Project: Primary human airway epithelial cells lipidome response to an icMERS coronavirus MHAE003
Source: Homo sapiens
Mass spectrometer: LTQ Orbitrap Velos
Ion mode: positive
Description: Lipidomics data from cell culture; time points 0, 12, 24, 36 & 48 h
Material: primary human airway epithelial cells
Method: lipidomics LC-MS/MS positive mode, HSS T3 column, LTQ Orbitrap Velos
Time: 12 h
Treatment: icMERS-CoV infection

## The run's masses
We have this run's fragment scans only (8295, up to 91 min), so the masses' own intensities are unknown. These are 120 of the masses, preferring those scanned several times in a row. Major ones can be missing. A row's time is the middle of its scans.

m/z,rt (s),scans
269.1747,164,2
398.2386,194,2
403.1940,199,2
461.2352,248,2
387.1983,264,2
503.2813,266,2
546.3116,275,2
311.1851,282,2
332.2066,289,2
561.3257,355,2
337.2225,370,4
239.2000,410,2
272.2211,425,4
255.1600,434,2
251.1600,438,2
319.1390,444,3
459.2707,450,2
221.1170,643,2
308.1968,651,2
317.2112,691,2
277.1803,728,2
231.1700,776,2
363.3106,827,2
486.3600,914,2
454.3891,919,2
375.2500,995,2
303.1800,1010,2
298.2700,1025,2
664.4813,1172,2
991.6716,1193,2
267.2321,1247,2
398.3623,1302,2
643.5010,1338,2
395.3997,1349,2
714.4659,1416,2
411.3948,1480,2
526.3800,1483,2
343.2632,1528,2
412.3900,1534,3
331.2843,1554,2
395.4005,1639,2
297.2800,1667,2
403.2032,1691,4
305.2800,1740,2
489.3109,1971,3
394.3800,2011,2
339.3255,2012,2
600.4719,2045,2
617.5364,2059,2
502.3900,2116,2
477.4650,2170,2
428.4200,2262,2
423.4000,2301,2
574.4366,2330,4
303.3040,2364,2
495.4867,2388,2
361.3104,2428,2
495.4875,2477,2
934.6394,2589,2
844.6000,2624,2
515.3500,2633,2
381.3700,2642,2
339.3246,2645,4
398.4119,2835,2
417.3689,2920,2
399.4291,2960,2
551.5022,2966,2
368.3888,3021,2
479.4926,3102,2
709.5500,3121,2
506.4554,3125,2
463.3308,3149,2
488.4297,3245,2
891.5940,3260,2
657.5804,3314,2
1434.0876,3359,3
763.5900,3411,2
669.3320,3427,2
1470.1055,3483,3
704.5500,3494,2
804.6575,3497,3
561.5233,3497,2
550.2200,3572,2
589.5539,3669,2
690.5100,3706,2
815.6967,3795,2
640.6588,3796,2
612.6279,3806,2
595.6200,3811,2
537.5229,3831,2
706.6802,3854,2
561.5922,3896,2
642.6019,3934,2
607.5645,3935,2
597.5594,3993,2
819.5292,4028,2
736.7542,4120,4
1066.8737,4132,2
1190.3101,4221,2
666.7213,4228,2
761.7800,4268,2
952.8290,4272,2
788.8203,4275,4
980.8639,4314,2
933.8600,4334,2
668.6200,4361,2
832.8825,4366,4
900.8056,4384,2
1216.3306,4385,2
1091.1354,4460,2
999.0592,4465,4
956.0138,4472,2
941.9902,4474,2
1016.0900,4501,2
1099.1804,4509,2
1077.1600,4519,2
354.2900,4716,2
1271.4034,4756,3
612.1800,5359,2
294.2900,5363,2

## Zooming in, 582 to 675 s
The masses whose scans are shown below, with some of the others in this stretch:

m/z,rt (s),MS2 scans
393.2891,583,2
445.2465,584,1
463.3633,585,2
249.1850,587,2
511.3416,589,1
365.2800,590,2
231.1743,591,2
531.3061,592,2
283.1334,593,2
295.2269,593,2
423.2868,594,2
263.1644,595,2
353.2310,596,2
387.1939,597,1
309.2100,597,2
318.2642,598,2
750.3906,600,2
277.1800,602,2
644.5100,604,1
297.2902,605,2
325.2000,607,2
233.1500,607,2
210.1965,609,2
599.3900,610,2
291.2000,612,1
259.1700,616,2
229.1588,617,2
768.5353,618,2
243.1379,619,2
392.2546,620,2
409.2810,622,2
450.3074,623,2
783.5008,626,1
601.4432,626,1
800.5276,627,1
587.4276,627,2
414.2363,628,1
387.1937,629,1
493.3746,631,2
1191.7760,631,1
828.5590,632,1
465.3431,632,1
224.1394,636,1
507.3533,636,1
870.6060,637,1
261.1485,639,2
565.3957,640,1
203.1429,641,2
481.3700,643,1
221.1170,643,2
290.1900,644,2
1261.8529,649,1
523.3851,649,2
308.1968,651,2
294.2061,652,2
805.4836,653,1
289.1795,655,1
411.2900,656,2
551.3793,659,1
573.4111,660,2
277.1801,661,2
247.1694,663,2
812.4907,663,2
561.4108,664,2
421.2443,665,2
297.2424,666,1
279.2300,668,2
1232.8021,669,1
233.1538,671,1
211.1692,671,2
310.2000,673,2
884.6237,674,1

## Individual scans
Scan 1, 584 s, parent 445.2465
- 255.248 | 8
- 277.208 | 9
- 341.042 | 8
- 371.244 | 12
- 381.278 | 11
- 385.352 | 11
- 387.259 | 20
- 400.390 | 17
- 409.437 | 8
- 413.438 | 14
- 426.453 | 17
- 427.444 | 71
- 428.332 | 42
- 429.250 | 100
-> Reads as siloxane background ion. This scan alone may not settle the call. Estimated probability 0.92.

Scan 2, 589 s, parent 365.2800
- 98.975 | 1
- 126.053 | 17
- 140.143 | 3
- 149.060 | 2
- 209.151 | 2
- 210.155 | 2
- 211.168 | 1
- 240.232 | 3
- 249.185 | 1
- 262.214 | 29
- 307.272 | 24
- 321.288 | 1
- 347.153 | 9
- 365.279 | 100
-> [M+Na]+ of C19H38N2O3: Lauramidopropyl betaine, CCCCCCCCCCCC(=O)NCCC[N+](C)(C)CC(=O)[O-], or an isomer much like it. Estimated probability 0.90.
Assigned peaks: m/z 126.053 C4H9NNaO2+ | m/z 140.143 C9H18N+ | m/z 149.060 C9H9O2+ | m/z 209.151 C11H22NaO2+ (loss of C8H16N2O) | m/z 240.232 C15H30NO+ (loss of C4H8NNaO2) | m/z 249.185 C16H25O2+ | m/z 262.214 C15H29NNaO+ (loss of C4H9NO2) | m/z 307.272 C17H36N2NaO+ (loss of C2H2O2) | m/z 321.288 C18H38N2NaO+ (loss of CO2) | m/z 365.279 C19H38N2NaO3+ precursor

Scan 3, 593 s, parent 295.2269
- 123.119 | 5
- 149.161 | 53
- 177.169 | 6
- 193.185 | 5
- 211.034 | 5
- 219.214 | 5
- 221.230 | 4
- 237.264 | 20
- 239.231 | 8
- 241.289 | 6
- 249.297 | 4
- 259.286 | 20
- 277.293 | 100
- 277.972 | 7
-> The ion is C18H31O3+. This scan alone may not settle the call. Some main peaks are unassigned, so the spectrum may be mixed.

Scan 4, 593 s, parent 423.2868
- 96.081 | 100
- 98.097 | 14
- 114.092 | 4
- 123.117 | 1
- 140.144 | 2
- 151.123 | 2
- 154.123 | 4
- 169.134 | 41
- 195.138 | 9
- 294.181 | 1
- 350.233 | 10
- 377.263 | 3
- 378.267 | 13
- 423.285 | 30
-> Losses from the precursor: CH3NO to 378.267. Low-mass fragments fit 98.097 C6H12N+, 96.081 C6H10N+.

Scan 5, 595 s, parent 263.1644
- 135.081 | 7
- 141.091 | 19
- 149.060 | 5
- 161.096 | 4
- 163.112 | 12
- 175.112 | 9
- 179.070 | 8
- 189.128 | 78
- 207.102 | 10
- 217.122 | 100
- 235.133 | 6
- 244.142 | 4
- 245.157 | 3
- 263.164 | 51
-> Likely formula C16H22O3 ([M+H]+, ion C16H23O3+). Estimated probability 0.88.
Assigned peaks: m/z 135.081 C9H11O+ (loss of C7H12O2) | m/z 141.091 C8H13O2+ (loss of C8H10O) | m/z 149.060 C9H9O2+ (loss of C7H14O) | m/z 163.112 C11H15O+ (loss of C5H8O2) | m/z 175.112 C12H15O+ (loss of C4H8O2) | m/z 179.070 C10H11O3+ (loss of C6H12) | m/z 189.128 C13H17O+ (loss of C3H6O2) | m/z 207.102 C12H15O3+ (loss of C4H8) | m/z 217.122 C14H17O2+ (loss of C2H6O) | m/z 235.133 C14H19O3+ (loss of C2H4) | m/z 263.164 C16H23O3+ precursor

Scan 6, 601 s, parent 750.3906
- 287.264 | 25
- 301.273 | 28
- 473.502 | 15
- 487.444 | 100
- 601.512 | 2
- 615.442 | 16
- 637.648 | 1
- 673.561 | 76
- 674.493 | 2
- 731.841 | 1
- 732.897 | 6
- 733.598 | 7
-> The ion is C35H60NO16+. This scan alone may not settle the call. Some main peaks are unassigned, so the spectrum may be mixed.

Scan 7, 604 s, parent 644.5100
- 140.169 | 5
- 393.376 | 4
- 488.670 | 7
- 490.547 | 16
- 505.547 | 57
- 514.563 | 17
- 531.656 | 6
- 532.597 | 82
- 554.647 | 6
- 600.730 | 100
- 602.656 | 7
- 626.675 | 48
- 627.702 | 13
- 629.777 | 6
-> Reads as inorganic or metal-containing ion. Estimated probability 0.65.

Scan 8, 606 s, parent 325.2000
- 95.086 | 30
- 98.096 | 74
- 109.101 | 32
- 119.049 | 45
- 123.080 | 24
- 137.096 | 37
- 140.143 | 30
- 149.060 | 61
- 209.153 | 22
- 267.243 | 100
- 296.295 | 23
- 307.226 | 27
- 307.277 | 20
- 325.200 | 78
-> Ion formula probably C18H29O5+. This spectrum alone may not be enough to confirm it. Estimated probability 0.59.
Assigned peaks: m/z 95.086 C7H11+ | m/z 109.101 C8H13+ | m/z 119.049 C8H7O+ | m/z 123.080 C8H11O+ | m/z 137.096 C9H13O+ (loss of C9H16O4) | m/z 149.060 C9H9O2+ (loss of C9H20O3) | m/z 209.153 C13H21O2+ (loss of C5H8O3) | m/z 325.200 C18H29O5+ precursor

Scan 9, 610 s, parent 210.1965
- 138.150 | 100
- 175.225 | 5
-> The ion is C12H24N3+. This scan alone may not settle the call. Some main peaks are unassigned, so the spectrum may be mixed.

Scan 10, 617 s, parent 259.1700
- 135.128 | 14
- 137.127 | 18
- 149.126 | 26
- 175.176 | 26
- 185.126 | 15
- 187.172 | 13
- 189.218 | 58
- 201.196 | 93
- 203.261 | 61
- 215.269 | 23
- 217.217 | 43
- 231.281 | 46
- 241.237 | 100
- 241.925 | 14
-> Ion formula probably C17H23O2+. This scan alone may not settle the call. Some main peaks are unassigned, so the spectrum may be mixed.

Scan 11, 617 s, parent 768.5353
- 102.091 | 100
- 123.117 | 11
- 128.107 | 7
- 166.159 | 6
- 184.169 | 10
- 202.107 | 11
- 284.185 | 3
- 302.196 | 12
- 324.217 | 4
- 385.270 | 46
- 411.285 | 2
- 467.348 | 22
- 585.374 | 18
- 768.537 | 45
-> Low-mass fragments fit 166.159 C11H20N+, 123.117 C9H15+.

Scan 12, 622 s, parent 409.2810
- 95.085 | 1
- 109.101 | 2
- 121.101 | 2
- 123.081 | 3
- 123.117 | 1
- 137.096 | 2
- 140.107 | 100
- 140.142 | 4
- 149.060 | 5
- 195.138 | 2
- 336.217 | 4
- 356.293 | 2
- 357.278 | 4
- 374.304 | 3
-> Ion formula probably C21H37N4O4+. Another ion of the same compound would help confirm this. Estimated probability 0.88.
Assigned peaks: m/z 140.107 C8H14NO+ | m/z 149.060 C9H9O2+ | m/z 336.217 C19H30NO4+ (loss of C2H7N3)

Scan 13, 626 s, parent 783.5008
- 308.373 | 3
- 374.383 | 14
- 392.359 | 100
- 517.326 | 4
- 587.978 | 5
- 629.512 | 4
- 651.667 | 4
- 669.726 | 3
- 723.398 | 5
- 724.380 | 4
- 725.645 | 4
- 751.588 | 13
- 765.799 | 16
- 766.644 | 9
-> Ion formula probably C42H67N6O8+. Another ion of the same compound would help confirm this. Estimated probability 0.62.
Assigned peaks: m/z 392.359 C19H46N5O3+

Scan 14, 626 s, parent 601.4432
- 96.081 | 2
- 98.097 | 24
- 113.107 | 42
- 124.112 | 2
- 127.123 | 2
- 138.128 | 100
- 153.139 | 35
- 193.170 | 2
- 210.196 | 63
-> Low-mass fragments fit 153.139 C9H17N2+, 138.128 C9H16N+, 113.107 C6H13N2+, 98.097 C6H12N+.

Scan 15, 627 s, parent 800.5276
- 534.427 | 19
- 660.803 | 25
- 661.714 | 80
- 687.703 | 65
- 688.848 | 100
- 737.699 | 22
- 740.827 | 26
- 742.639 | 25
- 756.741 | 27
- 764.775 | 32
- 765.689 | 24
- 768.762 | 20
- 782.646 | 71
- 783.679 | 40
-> Ion formula probably C42H70N7O8+. Another ion of the same compound would help confirm this. Some main peaks are unassigned, so the spectrum may be mixed.

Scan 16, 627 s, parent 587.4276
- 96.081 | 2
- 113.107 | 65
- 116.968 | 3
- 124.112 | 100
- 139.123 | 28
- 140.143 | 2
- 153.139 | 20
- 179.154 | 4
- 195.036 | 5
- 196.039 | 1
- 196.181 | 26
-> Low-mass fragments fit 153.139 C9H17N2+, 139.123 C8H15N2+, 124.112 C8H14N+, 113.107 C6H13N2+.

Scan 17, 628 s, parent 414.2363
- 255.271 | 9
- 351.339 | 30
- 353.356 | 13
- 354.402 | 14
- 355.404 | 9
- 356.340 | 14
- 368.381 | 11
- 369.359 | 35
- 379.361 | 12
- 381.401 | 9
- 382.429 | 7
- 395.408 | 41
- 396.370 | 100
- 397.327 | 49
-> The ion is C21H33N3NaO4+. Another ion of the same compound would help confirm this.

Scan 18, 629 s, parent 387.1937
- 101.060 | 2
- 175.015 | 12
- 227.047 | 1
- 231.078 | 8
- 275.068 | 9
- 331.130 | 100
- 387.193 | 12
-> Losses from the precursor: C4H8 to 331.130. Ranked ion formulas (unconfirmed): C19H32O6P+, score 0.10.

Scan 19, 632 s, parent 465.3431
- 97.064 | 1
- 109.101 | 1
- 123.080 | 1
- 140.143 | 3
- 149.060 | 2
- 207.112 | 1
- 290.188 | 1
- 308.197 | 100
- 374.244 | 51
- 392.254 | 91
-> Ranked ion formulas (unconfirmed): C25H45N4O4+, score 0.23.

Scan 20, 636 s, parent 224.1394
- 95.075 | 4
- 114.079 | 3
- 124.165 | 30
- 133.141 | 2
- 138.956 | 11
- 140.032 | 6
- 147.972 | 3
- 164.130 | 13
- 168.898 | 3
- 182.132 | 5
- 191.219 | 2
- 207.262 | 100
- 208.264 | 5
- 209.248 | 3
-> The ion is C11H18N3O2+. This scan alone may not settle the call. Some main peaks are unassigned, so the spectrum may be mixed.

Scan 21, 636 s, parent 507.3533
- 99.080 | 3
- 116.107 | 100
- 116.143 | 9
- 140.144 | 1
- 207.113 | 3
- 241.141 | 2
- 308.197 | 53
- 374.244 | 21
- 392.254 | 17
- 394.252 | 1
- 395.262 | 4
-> Low-mass fragments fit 116.143 C7H18N+. Ranked ion formulas (unconfirmed): C27H47N4O5+, score 0.10.

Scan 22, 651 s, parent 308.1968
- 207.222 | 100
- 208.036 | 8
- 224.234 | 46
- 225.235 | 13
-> The ion is C16H26N3O3+. This scan alone may not settle the call. Some main peaks are unassigned, so the spectrum may be mixed.

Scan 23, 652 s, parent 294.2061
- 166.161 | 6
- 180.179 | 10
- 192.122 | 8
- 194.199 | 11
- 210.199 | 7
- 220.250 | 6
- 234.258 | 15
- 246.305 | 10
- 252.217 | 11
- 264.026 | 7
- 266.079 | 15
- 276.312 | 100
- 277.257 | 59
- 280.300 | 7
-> Ion formula probably C17H28NO3+. Some main peaks are unassigned, so the spectrum may be mixed.

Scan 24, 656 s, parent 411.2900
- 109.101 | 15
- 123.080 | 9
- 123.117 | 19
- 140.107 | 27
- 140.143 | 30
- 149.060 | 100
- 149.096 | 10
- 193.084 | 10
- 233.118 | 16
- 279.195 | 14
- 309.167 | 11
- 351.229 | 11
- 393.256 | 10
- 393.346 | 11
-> Low-mass fragments fit 140.143 C9H18N+, 123.117 C9H15+, 109.101 C8H13+.

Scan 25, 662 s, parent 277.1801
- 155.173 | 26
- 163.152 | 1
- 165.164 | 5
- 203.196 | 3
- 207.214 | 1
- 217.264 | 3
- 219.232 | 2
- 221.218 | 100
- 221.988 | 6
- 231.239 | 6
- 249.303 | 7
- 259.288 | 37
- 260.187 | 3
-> Ion formula probably C17H25O3+. Another ion of the same compound would help confirm this. Some main peaks are unassigned, so the spectrum may be mixed.

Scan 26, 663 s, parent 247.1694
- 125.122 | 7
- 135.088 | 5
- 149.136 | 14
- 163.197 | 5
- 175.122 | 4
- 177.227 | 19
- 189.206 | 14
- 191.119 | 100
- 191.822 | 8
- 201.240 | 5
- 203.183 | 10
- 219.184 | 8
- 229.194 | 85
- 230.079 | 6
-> The ion is C16H23O2+. This scan alone may not settle the call. Some main peaks are unassigned, so the spectrum may be mixed.

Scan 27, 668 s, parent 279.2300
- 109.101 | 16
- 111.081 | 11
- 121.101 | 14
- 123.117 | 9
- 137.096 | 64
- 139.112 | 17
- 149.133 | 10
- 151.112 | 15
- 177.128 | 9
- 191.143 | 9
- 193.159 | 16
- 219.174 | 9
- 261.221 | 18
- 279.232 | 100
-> The ion is C18H31O2+. Estimated probability 1.00.
Assigned peaks: m/z 109.101 C8H13+ (loss of C10H18O2) | m/z 111.081 C7H11O+ (loss of C11H20O) | m/z 121.101 C9H13+ (loss of C9H18O2) | m/z 123.117 C9H15+ (loss of C9H16O2) | m/z 137.096 C9H13O+ (loss of C9H18O) | m/z 139.112 C9H15O+ (loss of C9H16O) | m/z 149.133 C11H17+ (loss of C7H14O2) | m/z 151.112 C10H15O+ (loss of C8H16O) | m/z 177.128 C12H17O+ (loss of C6H14O) | m/z 191.143 C13H19O+ (loss of C5H12O) | m/z 193.159 C13H21O+ (loss of C5H10O) | m/z 219.174 C15H23O+ (loss of C3H8O) | m/z 261.221 C18H29O+ (loss of H2O) | m/z 279.232 C18H31O2+ precursor

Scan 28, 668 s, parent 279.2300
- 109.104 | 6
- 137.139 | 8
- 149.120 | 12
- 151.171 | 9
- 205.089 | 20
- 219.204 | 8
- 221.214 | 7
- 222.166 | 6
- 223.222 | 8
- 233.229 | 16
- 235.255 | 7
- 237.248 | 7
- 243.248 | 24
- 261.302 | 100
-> The ion is C18H31O2+. This scan alone may not settle the call. Some main peaks are unassigned, so the spectrum may be mixed.

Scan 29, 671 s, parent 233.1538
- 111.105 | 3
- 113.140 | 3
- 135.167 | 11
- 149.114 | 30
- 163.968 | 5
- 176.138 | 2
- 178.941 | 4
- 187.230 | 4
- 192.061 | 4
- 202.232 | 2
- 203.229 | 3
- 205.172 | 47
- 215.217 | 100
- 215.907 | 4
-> The ion is C15H21O2+. This scan alone may not settle the call. Some main peaks are unassigned, so the spectrum may be mixed.

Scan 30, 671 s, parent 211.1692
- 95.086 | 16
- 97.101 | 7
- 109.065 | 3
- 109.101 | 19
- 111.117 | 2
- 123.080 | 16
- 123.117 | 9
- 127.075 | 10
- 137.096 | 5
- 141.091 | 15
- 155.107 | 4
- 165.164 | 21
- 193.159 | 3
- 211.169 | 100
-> Likely formula C13H22O2 ([M+H]+, ion C13H23O2+). Estimated probability 0.98.
Assigned peaks: m/z 95.086 C7H11+ (loss of C6H12O2) | m/z 97.101 C7H13+ (loss of C6H10O2) | m/z 109.065 C7H9O+ (loss of C6H14O) | m/z 109.101 C8H13+ (loss of C5H10O2) | m/z 111.117 C8H15+ (loss of C5H8O2) | m/z 123.080 C8H11O+ (loss of C5H12O) | m/z 123.117 C9H15+ (loss of C4H8O2) | m/z 127.075 C7H11O2+ (loss of C6H12) | m/z 137.096 C9H13O+ (loss of C4H10O) | m/z 141.091 C8H13O2+ (loss of C5H10) | m/z 155.107 C9H15O2+ (loss of C4H8) | m/z 165.164 C12H21+ (loss of CH2O2) | m/z 193.159 C13H21O+ (loss of H2O) | m/z 211.169 C13H23O2+ precursor
Possible structures for C13H22O2 [M+H]+ (probability): 2-heptyl-3,4-dimethyl-2H-furan-5-one, CCCCCCCC1OC(=O)C(C)=C1C: 0.17 | 5-methyl-3-(5-methylheptyl)furan-2(5H)-one, CCC(C)CCCCC1=CC(C)OC1=O: 0.04 | 3-nonylideneoxolan-2-one, CCCCCCCCC=C1CCOC1=O: 0.03 | other: 0.76

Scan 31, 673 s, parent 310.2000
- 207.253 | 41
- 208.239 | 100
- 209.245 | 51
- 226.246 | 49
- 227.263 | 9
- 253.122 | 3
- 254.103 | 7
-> Ion formula probably C17H28NO4+.

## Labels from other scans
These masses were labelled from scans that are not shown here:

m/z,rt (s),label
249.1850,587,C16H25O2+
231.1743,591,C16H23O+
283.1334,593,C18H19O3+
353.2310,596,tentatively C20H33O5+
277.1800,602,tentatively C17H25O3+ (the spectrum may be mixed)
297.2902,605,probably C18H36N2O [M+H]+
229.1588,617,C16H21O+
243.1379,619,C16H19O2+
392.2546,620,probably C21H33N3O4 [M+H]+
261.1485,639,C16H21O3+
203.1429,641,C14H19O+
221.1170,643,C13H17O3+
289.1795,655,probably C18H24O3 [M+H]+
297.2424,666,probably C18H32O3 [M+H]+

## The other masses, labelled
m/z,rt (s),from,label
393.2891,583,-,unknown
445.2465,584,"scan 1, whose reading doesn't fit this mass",unknown
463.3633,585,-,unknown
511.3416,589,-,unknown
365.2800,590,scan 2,"Lauramidopropyl betaine or an isomer, C19H38N2O3 [M+Na]+, usually a lab contaminant"
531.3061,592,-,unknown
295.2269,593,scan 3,probably C18H31O3+ (the spectrum may be mixed)
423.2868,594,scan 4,unknown
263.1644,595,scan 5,probably C16H22O3 [M+H]+
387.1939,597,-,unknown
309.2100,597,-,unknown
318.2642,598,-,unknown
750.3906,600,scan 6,probably C35H60NO16+ (the spectrum may be mixed)
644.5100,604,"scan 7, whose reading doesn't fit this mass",unknown
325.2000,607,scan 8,tentatively C18H29O5+
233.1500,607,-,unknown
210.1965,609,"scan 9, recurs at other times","probably C12H24N3+ (the spectrum may be mixed) (perhaps background, or a peak's tail)"
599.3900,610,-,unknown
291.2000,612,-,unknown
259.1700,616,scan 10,tentatively C17H23O2+ (the spectrum may be mixed)
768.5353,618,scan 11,unknown
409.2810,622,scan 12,tentatively C21H37N4O4+
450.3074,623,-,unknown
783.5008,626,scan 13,tentatively C42H67N6O8+
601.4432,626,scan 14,unknown
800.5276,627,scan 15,tentatively C42H70N7O8+ (the spectrum may be mixed)
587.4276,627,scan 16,unknown
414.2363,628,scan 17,probably C21H33N3NaO4+
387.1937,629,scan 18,unknown
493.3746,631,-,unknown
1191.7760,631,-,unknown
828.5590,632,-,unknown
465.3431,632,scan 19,unknown
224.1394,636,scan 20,probably C11H18N3O2+ (the spectrum may be mixed)
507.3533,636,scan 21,unknown
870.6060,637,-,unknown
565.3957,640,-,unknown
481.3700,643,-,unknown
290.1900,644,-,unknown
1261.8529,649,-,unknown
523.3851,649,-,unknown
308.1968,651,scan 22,probably C16H26N3O3+ (the spectrum may be mixed)
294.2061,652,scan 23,tentatively C17H28NO3+ (the spectrum may be mixed)
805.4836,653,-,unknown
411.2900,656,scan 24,unknown
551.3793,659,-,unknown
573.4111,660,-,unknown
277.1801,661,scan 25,tentatively C17H25O3+ (the spectrum may be mixed)
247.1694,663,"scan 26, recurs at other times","probably C16H23O2+ (the spectrum may be mixed) (perhaps background, or a peak's tail)"
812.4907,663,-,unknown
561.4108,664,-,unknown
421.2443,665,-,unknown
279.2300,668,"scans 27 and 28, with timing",probably [M+H-H2O]+ of the molecule that gives 297.2424 (C18H32O3)
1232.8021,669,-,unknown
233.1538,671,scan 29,probably C15H21O2+ (the spectrum may be mixed)
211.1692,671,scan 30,probably C13H22O2 [M+H]+
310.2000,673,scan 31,tentatively C17H28NO4+
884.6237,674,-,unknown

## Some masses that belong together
- At 666 s, 2 masses probably come from one molecule, C18H32O3: 297.2424 [M+H]+ and 279.2300 [M+H-H2O]+.